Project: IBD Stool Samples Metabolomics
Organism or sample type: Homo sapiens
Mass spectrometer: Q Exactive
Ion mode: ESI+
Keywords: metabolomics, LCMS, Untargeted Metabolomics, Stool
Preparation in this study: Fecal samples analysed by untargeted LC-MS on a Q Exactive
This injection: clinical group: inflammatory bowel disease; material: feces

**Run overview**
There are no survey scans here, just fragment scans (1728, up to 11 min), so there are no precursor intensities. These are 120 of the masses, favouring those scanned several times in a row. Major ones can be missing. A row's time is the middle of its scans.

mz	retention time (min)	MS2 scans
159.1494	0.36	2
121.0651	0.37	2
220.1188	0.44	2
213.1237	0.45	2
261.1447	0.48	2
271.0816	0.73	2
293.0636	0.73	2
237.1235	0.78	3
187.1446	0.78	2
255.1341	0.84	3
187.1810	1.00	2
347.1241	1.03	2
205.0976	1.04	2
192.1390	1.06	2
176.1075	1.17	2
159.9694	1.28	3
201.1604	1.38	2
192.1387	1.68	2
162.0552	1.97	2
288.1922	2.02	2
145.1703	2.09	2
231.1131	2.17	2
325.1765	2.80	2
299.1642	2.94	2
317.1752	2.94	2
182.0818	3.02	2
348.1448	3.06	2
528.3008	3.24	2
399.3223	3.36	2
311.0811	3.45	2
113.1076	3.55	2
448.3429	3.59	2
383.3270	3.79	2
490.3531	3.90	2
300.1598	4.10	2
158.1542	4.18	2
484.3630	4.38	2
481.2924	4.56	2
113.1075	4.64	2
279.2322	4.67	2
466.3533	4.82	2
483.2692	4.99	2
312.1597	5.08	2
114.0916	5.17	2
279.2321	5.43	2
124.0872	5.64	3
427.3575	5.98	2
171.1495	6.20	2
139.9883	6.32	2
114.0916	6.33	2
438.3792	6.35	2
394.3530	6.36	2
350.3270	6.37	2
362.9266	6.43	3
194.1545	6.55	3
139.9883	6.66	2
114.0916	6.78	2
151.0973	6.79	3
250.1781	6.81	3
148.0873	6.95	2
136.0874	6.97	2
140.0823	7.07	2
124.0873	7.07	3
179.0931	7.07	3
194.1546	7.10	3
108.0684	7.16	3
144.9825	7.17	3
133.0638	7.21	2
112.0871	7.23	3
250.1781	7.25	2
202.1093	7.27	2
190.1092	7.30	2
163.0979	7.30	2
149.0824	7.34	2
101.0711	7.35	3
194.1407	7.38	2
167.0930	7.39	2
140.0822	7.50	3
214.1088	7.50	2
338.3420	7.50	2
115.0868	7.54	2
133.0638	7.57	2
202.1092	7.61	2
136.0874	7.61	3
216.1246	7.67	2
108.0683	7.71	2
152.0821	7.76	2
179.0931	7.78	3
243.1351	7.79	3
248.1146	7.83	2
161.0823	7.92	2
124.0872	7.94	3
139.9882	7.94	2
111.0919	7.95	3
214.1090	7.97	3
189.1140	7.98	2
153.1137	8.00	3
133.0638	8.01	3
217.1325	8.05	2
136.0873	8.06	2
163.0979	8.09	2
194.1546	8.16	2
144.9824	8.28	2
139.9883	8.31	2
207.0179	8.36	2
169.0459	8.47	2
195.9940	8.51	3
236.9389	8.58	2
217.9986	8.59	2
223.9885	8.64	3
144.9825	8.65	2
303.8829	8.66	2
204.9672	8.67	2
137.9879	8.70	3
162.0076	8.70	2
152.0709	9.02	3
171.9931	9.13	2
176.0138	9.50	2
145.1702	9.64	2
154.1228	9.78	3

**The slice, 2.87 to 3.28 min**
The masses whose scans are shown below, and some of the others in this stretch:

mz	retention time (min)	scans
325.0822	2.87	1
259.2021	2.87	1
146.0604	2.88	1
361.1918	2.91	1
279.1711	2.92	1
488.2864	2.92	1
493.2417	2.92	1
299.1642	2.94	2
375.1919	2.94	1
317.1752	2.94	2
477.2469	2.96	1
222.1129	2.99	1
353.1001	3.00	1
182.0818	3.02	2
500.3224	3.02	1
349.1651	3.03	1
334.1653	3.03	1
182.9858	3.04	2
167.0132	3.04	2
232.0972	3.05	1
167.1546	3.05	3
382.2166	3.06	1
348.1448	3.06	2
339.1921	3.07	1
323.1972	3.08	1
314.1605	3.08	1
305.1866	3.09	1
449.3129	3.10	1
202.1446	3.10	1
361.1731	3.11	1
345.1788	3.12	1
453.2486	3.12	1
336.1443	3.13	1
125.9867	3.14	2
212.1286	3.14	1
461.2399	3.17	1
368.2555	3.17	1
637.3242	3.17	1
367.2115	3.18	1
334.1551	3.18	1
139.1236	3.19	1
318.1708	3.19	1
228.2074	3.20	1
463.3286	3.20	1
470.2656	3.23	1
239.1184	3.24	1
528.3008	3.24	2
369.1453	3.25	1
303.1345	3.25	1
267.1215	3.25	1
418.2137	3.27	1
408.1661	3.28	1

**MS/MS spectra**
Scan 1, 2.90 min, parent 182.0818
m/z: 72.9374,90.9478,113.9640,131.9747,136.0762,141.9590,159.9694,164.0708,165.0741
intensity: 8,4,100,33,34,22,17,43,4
Tentative composition C9H12NO3+. Much of the strong signal is not assigned to this ion.

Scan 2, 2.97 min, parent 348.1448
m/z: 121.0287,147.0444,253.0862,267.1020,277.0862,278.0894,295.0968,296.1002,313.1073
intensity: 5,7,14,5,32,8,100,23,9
C18H22NO6+; most likely C18H18O6 as [M+NH4]+. No structure assigned. Estimated probability 0.98.
Peak assignments: 121.0287 C7H5O2+; 147.0444 C9H7O2+; 253.0862 C16H13O3+; 267.1020 C17H15O3+; 277.0862 C18H13O3+; 295.0968 C18H15O4+ loss of 2 H2O + NH3; 313.1073 C18H17O5+ loss of H2O + NH3
Chance of each structure for C18H18O6 [M+NH4]+: O=C(O)CCc1ccc(Oc2cc(CCC(=O)O)ccc2O)cc1, p=0.09; O=C(O)CCc1ccc(O)c(-c2cc(CCC(=O)O)ccc2O)c1, p=0.08; O=C(O)CC(c1cccc(O)c1)C(CC(=O)O)c1cccc(O)c1 (in silico), p=0.03; not listed, p=0.80

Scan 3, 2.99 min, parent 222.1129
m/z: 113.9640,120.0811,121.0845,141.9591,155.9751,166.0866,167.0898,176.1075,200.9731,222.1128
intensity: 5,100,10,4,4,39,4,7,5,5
Level 2: C12H15NO3 | [M+H]+ | C(=O)(CC)NC(Cc1ccccc1)C(=O)O.
Peak assignments: 120.0811 C8H10N+ phenylalanine immonium; 166.0866 C9H12NO2+ loss of C3H4O; 176.1075 C11H14NO+ loss of CH2O2; 222.1128 C12H16NO3+ precursor

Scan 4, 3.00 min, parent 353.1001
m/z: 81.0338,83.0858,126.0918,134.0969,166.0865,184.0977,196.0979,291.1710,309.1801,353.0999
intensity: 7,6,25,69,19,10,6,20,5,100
Elutes with scan 2, and the two masses fit one molecule, C18H18O6, as [M+NH4]+ there and [M+Na]+ here. That would make the ion C18H18NaO6+.

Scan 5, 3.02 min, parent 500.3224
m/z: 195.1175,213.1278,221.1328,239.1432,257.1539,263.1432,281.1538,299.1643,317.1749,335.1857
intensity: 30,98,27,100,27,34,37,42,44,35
C26H46NO8+; most likely C26H42O8 as [M+NH4]+. No structure assigned. Estimated probability 0.91.
Peak assignments: 195.1175 C15H15+; 213.1278 C15H17O+; 221.1328 C17H17+; 239.1432 C17H19O+; 257.1539 C17H21O2+; 263.1432 C19H19O+

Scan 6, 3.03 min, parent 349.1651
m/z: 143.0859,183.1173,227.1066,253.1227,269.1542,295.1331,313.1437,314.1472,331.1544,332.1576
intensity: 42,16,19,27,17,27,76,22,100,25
C19H25O6+; most likely C19H24O6 as [M+H]+. No structure assigned. Estimated probability 0.85.
Peak assignments: 143.0859 C11H11+; 183.1173 C14H15+; 227.1066 C15H15O2+; 253.1227 C17H17O2+; 269.1542 C18H21O2+ loss of CH4O4; 295.1331 C19H19O3+ loss of 3 H2O; 313.1437 C19H21O4+ loss of 2 H2O; 331.1544 C19H23O5+ loss of H2O

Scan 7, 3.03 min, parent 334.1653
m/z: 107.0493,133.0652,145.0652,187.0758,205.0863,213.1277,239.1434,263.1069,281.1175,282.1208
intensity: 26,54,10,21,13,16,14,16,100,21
C18H24NO5+; most likely C18H20O5 as [M+NH4]+. No structure assigned. Estimated probability 0.98.
Peak assignments: 107.0493 C7H7O+; 133.0652 C9H9O+; 145.0652 C10H9O+; 187.0758 C12H11O2+; 205.0863 C12H13O3+; 213.1277 C15H17O+; 239.1434 C17H19O+ loss of CH5NO4; 263.1069 C18H15O2+; 281.1175 C18H17O3+ loss of 2 H2O + NH3

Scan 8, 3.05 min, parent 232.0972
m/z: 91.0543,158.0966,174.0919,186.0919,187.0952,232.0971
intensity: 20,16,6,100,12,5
C13H14NO3+; most likely C13H13NO3 as [M+H]+. No structure assigned. Estimated probability 0.89.
Peak assignments: 91.0543 C7H7+; 158.0966 C11H12N+ loss of C2H2O3; 174.0919 C11H12NO+ loss of C2H2O2; 186.0919 C12H12NO+ loss of CH2O2; 232.0971 C13H14NO3+ precursor

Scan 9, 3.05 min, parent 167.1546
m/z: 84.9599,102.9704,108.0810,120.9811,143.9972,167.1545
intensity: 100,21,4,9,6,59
Tentative composition C10H19N2+. The call may need more than this one scan. Much of the strong signal is not assigned to this ion.

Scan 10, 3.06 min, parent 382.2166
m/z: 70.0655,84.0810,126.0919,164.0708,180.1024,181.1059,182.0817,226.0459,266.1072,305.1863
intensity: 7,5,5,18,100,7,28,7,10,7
Low-mass fragments fit 70.0655 C4H8N+. Formula candidates: C19H32N3O3S+ 0.20. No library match.

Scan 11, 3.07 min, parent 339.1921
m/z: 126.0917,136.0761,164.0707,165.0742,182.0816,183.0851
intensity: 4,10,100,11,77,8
Formula candidates: C17H27N2O5+ 0.79. The first would be C17H26N2O5 as [M+H]+. Assuming C17H27N2O5+: peaks explained: 182.0816 C9H12NO3+, 164.0707 C9H10NO2+, 136.0761 C8H10NO+, 126.0917 C7H12NO+. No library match.

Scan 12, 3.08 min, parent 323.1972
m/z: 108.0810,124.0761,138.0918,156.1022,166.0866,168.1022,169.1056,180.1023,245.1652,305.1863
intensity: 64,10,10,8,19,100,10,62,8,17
Tentative composition C17H27N2O4+. Estimated probability 0.64.
Peak assignments: 108.0810 C7H10N+; 124.0761 C7H10NO+; 138.0918 C8H12NO+; 156.1022 C8H14NO2+; 166.0866 C9H12NO2+; 168.1022 C9H14NO2+; 180.1023 C10H14NO2+; 245.1652 C15H21N2O+ loss of C2H6O3; 305.1863 C17H25N2O3+ loss of H2O

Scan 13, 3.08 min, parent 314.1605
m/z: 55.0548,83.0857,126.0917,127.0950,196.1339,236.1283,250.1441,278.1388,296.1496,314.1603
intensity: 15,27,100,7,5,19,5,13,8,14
The ion is C15H24NO6+. Estimated probability 0.97. Class: Carboxylic acids and derivatives.
Peak assignments: 55.0548 C4H7+; 83.0857 C6H11+; 126.0917 C7H12NO+; 196.1339 C11H18NO2+; 236.1283 C13H18NO3+ loss of C2H6O3; 250.1441 C14H20NO3+ loss of CH2O2 + H2O; 278.1388 C15H20NO4+ loss of 2 H2O; 296.1496 C15H22NO5+ loss of H2O; 314.1603 C15H24NO6+ precursor

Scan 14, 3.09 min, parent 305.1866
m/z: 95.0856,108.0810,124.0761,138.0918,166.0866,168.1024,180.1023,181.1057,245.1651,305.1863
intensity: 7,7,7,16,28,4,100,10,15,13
The ion is C17H25N2O3+. Estimated probability 0.98.
Peak assignments: 95.0856 C7H11+; 108.0810 C7H10N+; 124.0761 C7H10NO+; 138.0918 C8H12NO+; 166.0866 C9H12NO2+; 168.1024 C9H14NO2+; 180.1023 C10H14NO2+; 245.1651 C15H21N2O+ loss of C2H4O2; 305.1863 C17H25N2O3+ precursor

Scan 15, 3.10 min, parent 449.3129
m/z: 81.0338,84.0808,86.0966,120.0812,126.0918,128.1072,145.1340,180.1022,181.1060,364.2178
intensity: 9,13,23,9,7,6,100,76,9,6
Formula candidates: C24H41N4O4+ 0.63. The first would be C24H40N4O4 as [M+H]+. Assuming C24H41N4O4+: peaks explained: 180.1022 C10H14NO2+, 145.1340 C7H17N2O+, 128.1072 C7H14NO+, 126.0918 C7H12NO+, 120.0812 C8H10N+, 86.0966 C5H12N+, 84.0808 C5H10N+, 81.0338 C5H5O+. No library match.

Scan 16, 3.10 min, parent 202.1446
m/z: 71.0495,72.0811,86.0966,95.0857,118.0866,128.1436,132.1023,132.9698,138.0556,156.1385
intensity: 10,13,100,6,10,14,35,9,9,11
C10H20NO3+; most likely C10H19NO3 as [M+H]+. No structure assigned. Estimated probability 0.94. Class: Carboxylic acids and derivatives.
Peak assignments: 71.0495 C4H7O+; 72.0811 C4H10N+; 86.0966 C5H12N+; 95.0857 C7H11+; 118.0866 C5H12NO2+ loss of C5H8O; 128.1436 C8H18N+ loss of C2H2O3; 132.1023 C6H14NO2+ loss of C4H6O; 156.1385 C9H18NO+ loss of CH2O2
Chance of each structure for C10H19NO3 [M+H]+: C4:0 N-Acyl Leucine, CCCC(=O)NC(CC(C)C)C(=O)O, p=0.11; not listed, p=0.89

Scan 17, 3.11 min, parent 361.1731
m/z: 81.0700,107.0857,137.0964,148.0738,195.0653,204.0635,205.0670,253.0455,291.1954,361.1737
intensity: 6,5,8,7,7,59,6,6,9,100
Low-mass fragments fit 137.0964 C9H13O+, 107.0857 C8H11+, 81.0700 C6H9+. No confident formula. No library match.

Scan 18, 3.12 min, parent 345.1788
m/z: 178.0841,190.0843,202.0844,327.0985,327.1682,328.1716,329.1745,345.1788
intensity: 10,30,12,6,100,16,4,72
Tentative composition C17H26N2NaO4+. This ion alone may not settle the call. Estimated probability 0.71.
Peak assignments: 178.0841 C8H13NNaO2+; 190.0843 C9H13NNaO2+; 202.0844 C10H13NNaO2+; 327.1682 C17H24N2NaO3+ loss of H2O; 345.1788 C17H26N2NaO4+ precursor

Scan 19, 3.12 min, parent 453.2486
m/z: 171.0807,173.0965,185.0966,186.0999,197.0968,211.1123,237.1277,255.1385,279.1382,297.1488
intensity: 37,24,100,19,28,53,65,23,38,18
Tentative composition C24H37O8+. Estimated probability 0.78.
Peak assignments: 171.0807 C12H11O+; 173.0965 C12H13O+; 185.0966 C13H13O+; 197.0968 C14H13O+; 211.1123 C15H15O+; 237.1277 C17H17O+

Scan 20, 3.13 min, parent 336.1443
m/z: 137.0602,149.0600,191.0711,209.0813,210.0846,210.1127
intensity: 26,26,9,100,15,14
The ion is C17H22NO6+. Estimated probability 0.95.
Peak assignments: 137.0602 C8H9O2+; 149.0600 C9H9O2+; 191.0711 C11H11O3+; 209.0813 C11H13O4+; 210.1127 C11H16NO3+

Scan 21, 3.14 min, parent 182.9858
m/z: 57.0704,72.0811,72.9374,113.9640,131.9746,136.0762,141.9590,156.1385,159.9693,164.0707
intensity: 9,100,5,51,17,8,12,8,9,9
Probably not a sample metabolite as such: iron adduct ion, FeC5H7N2O2+. Estimated probability 0.82.

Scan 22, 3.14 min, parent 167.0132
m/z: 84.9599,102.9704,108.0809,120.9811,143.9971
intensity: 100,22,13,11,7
Reads as inorganic or metal-containing ion. Estimated probability 0.80.

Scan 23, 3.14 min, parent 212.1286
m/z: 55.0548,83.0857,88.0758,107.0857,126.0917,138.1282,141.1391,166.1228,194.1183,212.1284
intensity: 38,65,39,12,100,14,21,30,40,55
The ion is C11H18NO3+. Estimated probability 1.00.
Peak assignments: 55.0548 C4H7+; 83.0857 C6H11+; 88.0758 C4H10NO+; 107.0857 C8H11+; 126.0917 C7H12NO+ loss of C4H6O2; 138.1282 C9H16N+ loss of C2H2O3; 166.1228 C10H16NO+ loss of CH2O2; 194.1183 C11H16NO2+ loss of H2O; 212.1284 C11H18NO3+ precursor

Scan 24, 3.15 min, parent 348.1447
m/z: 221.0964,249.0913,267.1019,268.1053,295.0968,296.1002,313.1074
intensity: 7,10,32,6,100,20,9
The ion is C18H22NO6+. Estimated probability 0.99.
Peak assignments: 221.0964 C16H13O+; 249.0913 C17H13O2+; 267.1019 C17H15O3+; 295.0968 C18H15O4+ loss of 2 H2O + NH3; 313.1074 C18H17O5+ loss of H2O + NH3

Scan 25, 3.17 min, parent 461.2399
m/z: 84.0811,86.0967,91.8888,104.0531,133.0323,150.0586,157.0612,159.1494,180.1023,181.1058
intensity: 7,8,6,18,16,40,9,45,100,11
Low-mass fragments fit 159.1494 C8H19N2O+, 157.0612 C6H9N2O3+, 86.0967 C5H12N+, 84.0811 C5H10N+. No confident formula. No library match.

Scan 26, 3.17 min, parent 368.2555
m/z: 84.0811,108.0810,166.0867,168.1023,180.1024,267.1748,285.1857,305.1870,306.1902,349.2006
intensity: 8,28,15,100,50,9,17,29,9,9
Tentative composition C19H34N3O4+. Estimated probability 0.85.
Peak assignments: 84.0811 C5H10N+; 108.0810 C7H10N+; 166.0867 C9H12NO2+; 168.1023 C9H14NO2+; 180.1024 C10H14NO2+; 305.1870 C17H25N2O3+

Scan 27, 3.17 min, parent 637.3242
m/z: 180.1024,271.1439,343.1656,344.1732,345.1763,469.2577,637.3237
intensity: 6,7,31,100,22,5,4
Tentative composition C34H45N4O8+. This ion alone may not settle the call. Estimated probability 0.75.
Peak assignments: 180.1024 C10H14NO2+; 271.1439 C16H19N2O2+; 343.1656 C19H23N2O4+; 344.1732 C19H24N2O4+•; 637.3237 C34H45N4O8+ precursor

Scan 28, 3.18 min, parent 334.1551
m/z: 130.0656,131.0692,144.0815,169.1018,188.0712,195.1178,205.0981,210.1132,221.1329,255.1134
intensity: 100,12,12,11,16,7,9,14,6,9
[M+H]+ of C20H19N3O2, probably O=C(O)C(Cc1c[nH]c2ccccc12)NCc1c[nH]c2ccccc12. Estimated probability 0.79.
Peak assignments: 130.0656 C9H8N+ indolylmethyl (quinolinium); 144.0815 C10H10N+; 169.1018 C13H13+; 188.0712 C11H10NO2+; 195.1178 C15H15+; 205.0981 C11H13N2O2+; 221.1329 C17H17+; 255.1134 C15H15N2O2+ loss of C5H5N
Chance of each structure for C20H19N3O2 [M+H]+: O=C(O)C(Cc1c[nH]c2ccccc12)NCc1c[nH]c2ccccc12, p=0.79; not listed, p=0.21

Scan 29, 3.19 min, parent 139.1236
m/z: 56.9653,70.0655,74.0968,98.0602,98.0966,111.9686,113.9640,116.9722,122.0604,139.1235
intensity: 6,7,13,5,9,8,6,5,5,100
Tentative composition C8H15N2+. A better scan would help confirm this.

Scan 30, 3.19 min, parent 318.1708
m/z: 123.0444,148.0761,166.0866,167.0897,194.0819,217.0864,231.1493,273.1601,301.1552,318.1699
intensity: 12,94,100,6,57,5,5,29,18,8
The ion is C18H24NO4+. Estimated probability 0.98.
Peak assignments: 123.0444 C7H7O2+; 148.0761 C9H10NO+; 166.0866 C9H12NO2+; 194.0819 C10H12NO3+; 217.0864 C13H13O3+; 318.1699 C18H24NO4+ precursor

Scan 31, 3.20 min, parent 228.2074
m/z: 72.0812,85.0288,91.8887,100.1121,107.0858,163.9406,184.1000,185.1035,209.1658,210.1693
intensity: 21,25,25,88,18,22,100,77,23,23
Low-mass fragments fit 100.1121 C6H14N+, 72.0812 C4H10N+. No confident formula. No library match.

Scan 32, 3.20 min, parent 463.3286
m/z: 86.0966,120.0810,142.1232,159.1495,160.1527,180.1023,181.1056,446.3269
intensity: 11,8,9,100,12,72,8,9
Low-mass fragments fit 159.1495 C8H19N2O+, 142.1232 C8H16NO+, 120.0810 C8H10N+, 86.0966 C5H12N+. Formula candidates: C25H43N4O4+ 0.45. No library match.

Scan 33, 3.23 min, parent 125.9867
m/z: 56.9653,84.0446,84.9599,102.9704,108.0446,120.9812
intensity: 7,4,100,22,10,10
Probably not a sample metabolite as such: calcium adduct ion, CaC3H4NO2+. Estimated probability 0.65.

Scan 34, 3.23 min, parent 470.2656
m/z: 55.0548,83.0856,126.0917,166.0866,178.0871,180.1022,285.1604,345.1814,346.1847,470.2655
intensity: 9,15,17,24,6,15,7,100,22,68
Tentative composition C26H36N3O5+. Possibly formed in the source. Estimated probability 0.85.
Peak assignments: 55.0548 C4H7+; 83.0856 C6H11+; 126.0917 C7H12NO+; 166.0866 C9H12NO2+; 178.0871 C10H12NO2+; 180.1022 C10H14NO2+; 285.1604 C17H21N2O2+; 345.1814 C19H25N2O4+; 470.2655 C26H36N3O5+ precursor

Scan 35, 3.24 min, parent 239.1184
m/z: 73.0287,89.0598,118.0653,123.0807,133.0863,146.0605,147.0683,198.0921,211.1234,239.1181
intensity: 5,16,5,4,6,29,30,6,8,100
C15H15N2O+; most likely C15H14N2O as [M+H]+. No structure assigned. A better scan would help confirm this. Estimated probability 0.85.
Peak assignments: 118.0653 C8H8N+; 123.0807 C8H11O+; 146.0605 C9H8NO+ loss of C6H7N; 147.0683 C9H9NO+•; 198.0921 C13H12NO+ loss of C2H3N; 211.1234 C14H15N2+ loss of CO; 239.1181 C15H15N2O+ precursor
Chance of each structure for C15H14N2O [M+H]+: 1-methyl-3-(pyridin-4-ylmethyl)-3H-indol-2-one, CN1C(=O)C(Cc2ccncc2)c2ccccc21, p=0.09; 1-methyl-3-(pyridin-3-ylmethyl)-3H-indol-2-one, CN1C(=O)C(Cc2cccnc2)c2ccccc21, p=0.03; not listed, p=0.88

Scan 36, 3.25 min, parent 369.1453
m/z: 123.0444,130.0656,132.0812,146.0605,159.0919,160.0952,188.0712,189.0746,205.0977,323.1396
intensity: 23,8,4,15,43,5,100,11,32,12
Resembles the [M+H]+ spectrum of a known compound (O=C(CCc1ccccc1)NC(Cc1c[nH]c2ccccc12)C(=O)O, m/z 337.1547); the precursor differs by +O2. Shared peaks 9, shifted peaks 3. That gives C20H20N2O5 ([M+H]+). Reads as two more oxygens. The scaffold is a hypothesis.
Peak assignments: 123.0444 C7H7O2+; 130.0656 C9H8N+; 132.0812 C9H10N+; 146.0605 C9H8NO+; 159.0919 C10H11N2+; 188.0712 C11H10NO2+; 205.0977 C11H13N2O2+; 323.1396 C19H19N2O3+ loss of CH2O2

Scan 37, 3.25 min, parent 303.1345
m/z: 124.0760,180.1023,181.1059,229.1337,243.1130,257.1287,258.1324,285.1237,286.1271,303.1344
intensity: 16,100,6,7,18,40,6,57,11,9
C16H19N2O4+; most likely C16H18N2O4 as [M+H]+. No structure assigned. Estimated probability 0.91.
Peak assignments: 124.0760 C7H10NO+; 180.1023 C10H14NO2+; 229.1337 C14H17N2O+ loss of C2H2O3; 243.1130 C14H15N2O2+ loss of C2H4O2; 257.1287 C15H17N2O2+ loss of CH2O2; 285.1237 C16H17N2O3+ loss of H2O; 303.1344 C16H19N2O4+ precursor
Chance of each structure for C16H18N2O4 [M+H]+: C=CC1=C(C)C(=CC2=C(C)C(CCC(=O)O)C(=O)N2)NC1=O, p=0.17; not listed, p=0.83

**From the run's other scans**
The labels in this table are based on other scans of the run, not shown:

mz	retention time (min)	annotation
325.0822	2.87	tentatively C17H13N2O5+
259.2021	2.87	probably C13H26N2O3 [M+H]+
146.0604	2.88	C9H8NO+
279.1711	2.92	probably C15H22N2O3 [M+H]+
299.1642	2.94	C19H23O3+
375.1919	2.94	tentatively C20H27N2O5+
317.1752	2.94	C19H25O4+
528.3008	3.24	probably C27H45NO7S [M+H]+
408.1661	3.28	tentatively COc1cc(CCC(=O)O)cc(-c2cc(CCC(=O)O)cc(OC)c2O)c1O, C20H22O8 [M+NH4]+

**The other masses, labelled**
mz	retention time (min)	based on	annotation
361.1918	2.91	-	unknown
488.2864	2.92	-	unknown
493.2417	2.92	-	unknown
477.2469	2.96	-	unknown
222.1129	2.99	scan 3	putatively CCC(=O)NC(Cc1ccccc1)C(=O)O, C12H15NO3 [M+H]+
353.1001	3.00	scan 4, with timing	probably [M+Na]+ of the molecule that gives 348.1448 (C18H18O6)
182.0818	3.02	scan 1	tentatively C9H12NO3+ (the spectrum may be mixed)
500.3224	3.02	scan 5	probably C26H42O8 [M+NH4]+
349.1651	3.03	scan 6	probably C19H24O6 [M+H]+
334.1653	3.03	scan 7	probably C18H20O5 [M+NH4]+
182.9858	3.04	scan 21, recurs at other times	probably an iron adduct ion (perhaps background, or a peak's tail)
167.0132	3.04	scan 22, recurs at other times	probably an inorganic or metal-containing ion (perhaps background, or a peak's tail)
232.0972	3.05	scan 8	probably C13H13NO3 [M+H]+
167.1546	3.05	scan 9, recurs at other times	tentatively C10H19N2+ (the spectrum may be mixed) (perhaps background, or a peak's tail)
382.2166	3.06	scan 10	unknown
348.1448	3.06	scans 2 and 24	probably C18H18O6 [M+NH4]+
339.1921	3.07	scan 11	unknown
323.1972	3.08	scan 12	tentatively C17H27N2O4+
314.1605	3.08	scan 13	C15H24NO6+
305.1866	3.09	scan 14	C17H25N2O3+
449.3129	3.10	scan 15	unknown
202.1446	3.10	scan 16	probably C10H19NO3 [M+H]+
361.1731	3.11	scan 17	unknown
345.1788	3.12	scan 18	tentatively C17H26N2NaO4+
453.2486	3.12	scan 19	tentatively C24H37O8+
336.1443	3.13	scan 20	C17H22NO6+
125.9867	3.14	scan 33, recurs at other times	probably a calcium adduct ion (perhaps background, or a peak's tail)
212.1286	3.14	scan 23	C11H18NO3+
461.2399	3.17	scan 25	unknown
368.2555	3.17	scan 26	tentatively C19H34N3O4+
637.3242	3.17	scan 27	tentatively C34H45N4O8+
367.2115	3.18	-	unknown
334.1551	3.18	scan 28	likely O=C(O)C(Cc1c[nH]c2ccccc12)NCc1c[nH]c2ccccc12, C20H19N3O2 [M+H]+
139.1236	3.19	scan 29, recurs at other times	tentatively C8H15N2+ (perhaps background, or a peak's tail)
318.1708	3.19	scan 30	C18H24NO4+
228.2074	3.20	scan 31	unknown
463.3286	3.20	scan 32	unknown
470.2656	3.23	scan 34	tentatively C26H36N3O5+
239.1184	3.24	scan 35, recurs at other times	probably C15H14N2O [M+H]+ (perhaps background, or a peak's tail)
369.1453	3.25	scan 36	probably C20H20N2O5 [M+H]+
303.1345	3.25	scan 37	probably C16H18N2O4 [M+H]+
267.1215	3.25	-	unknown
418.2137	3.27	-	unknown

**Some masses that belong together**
- At 3.06 min, 2 masses probably come from one molecule, C18H18O6: 348.1448 [M+NH4]+ and 353.1001 [M+Na]+.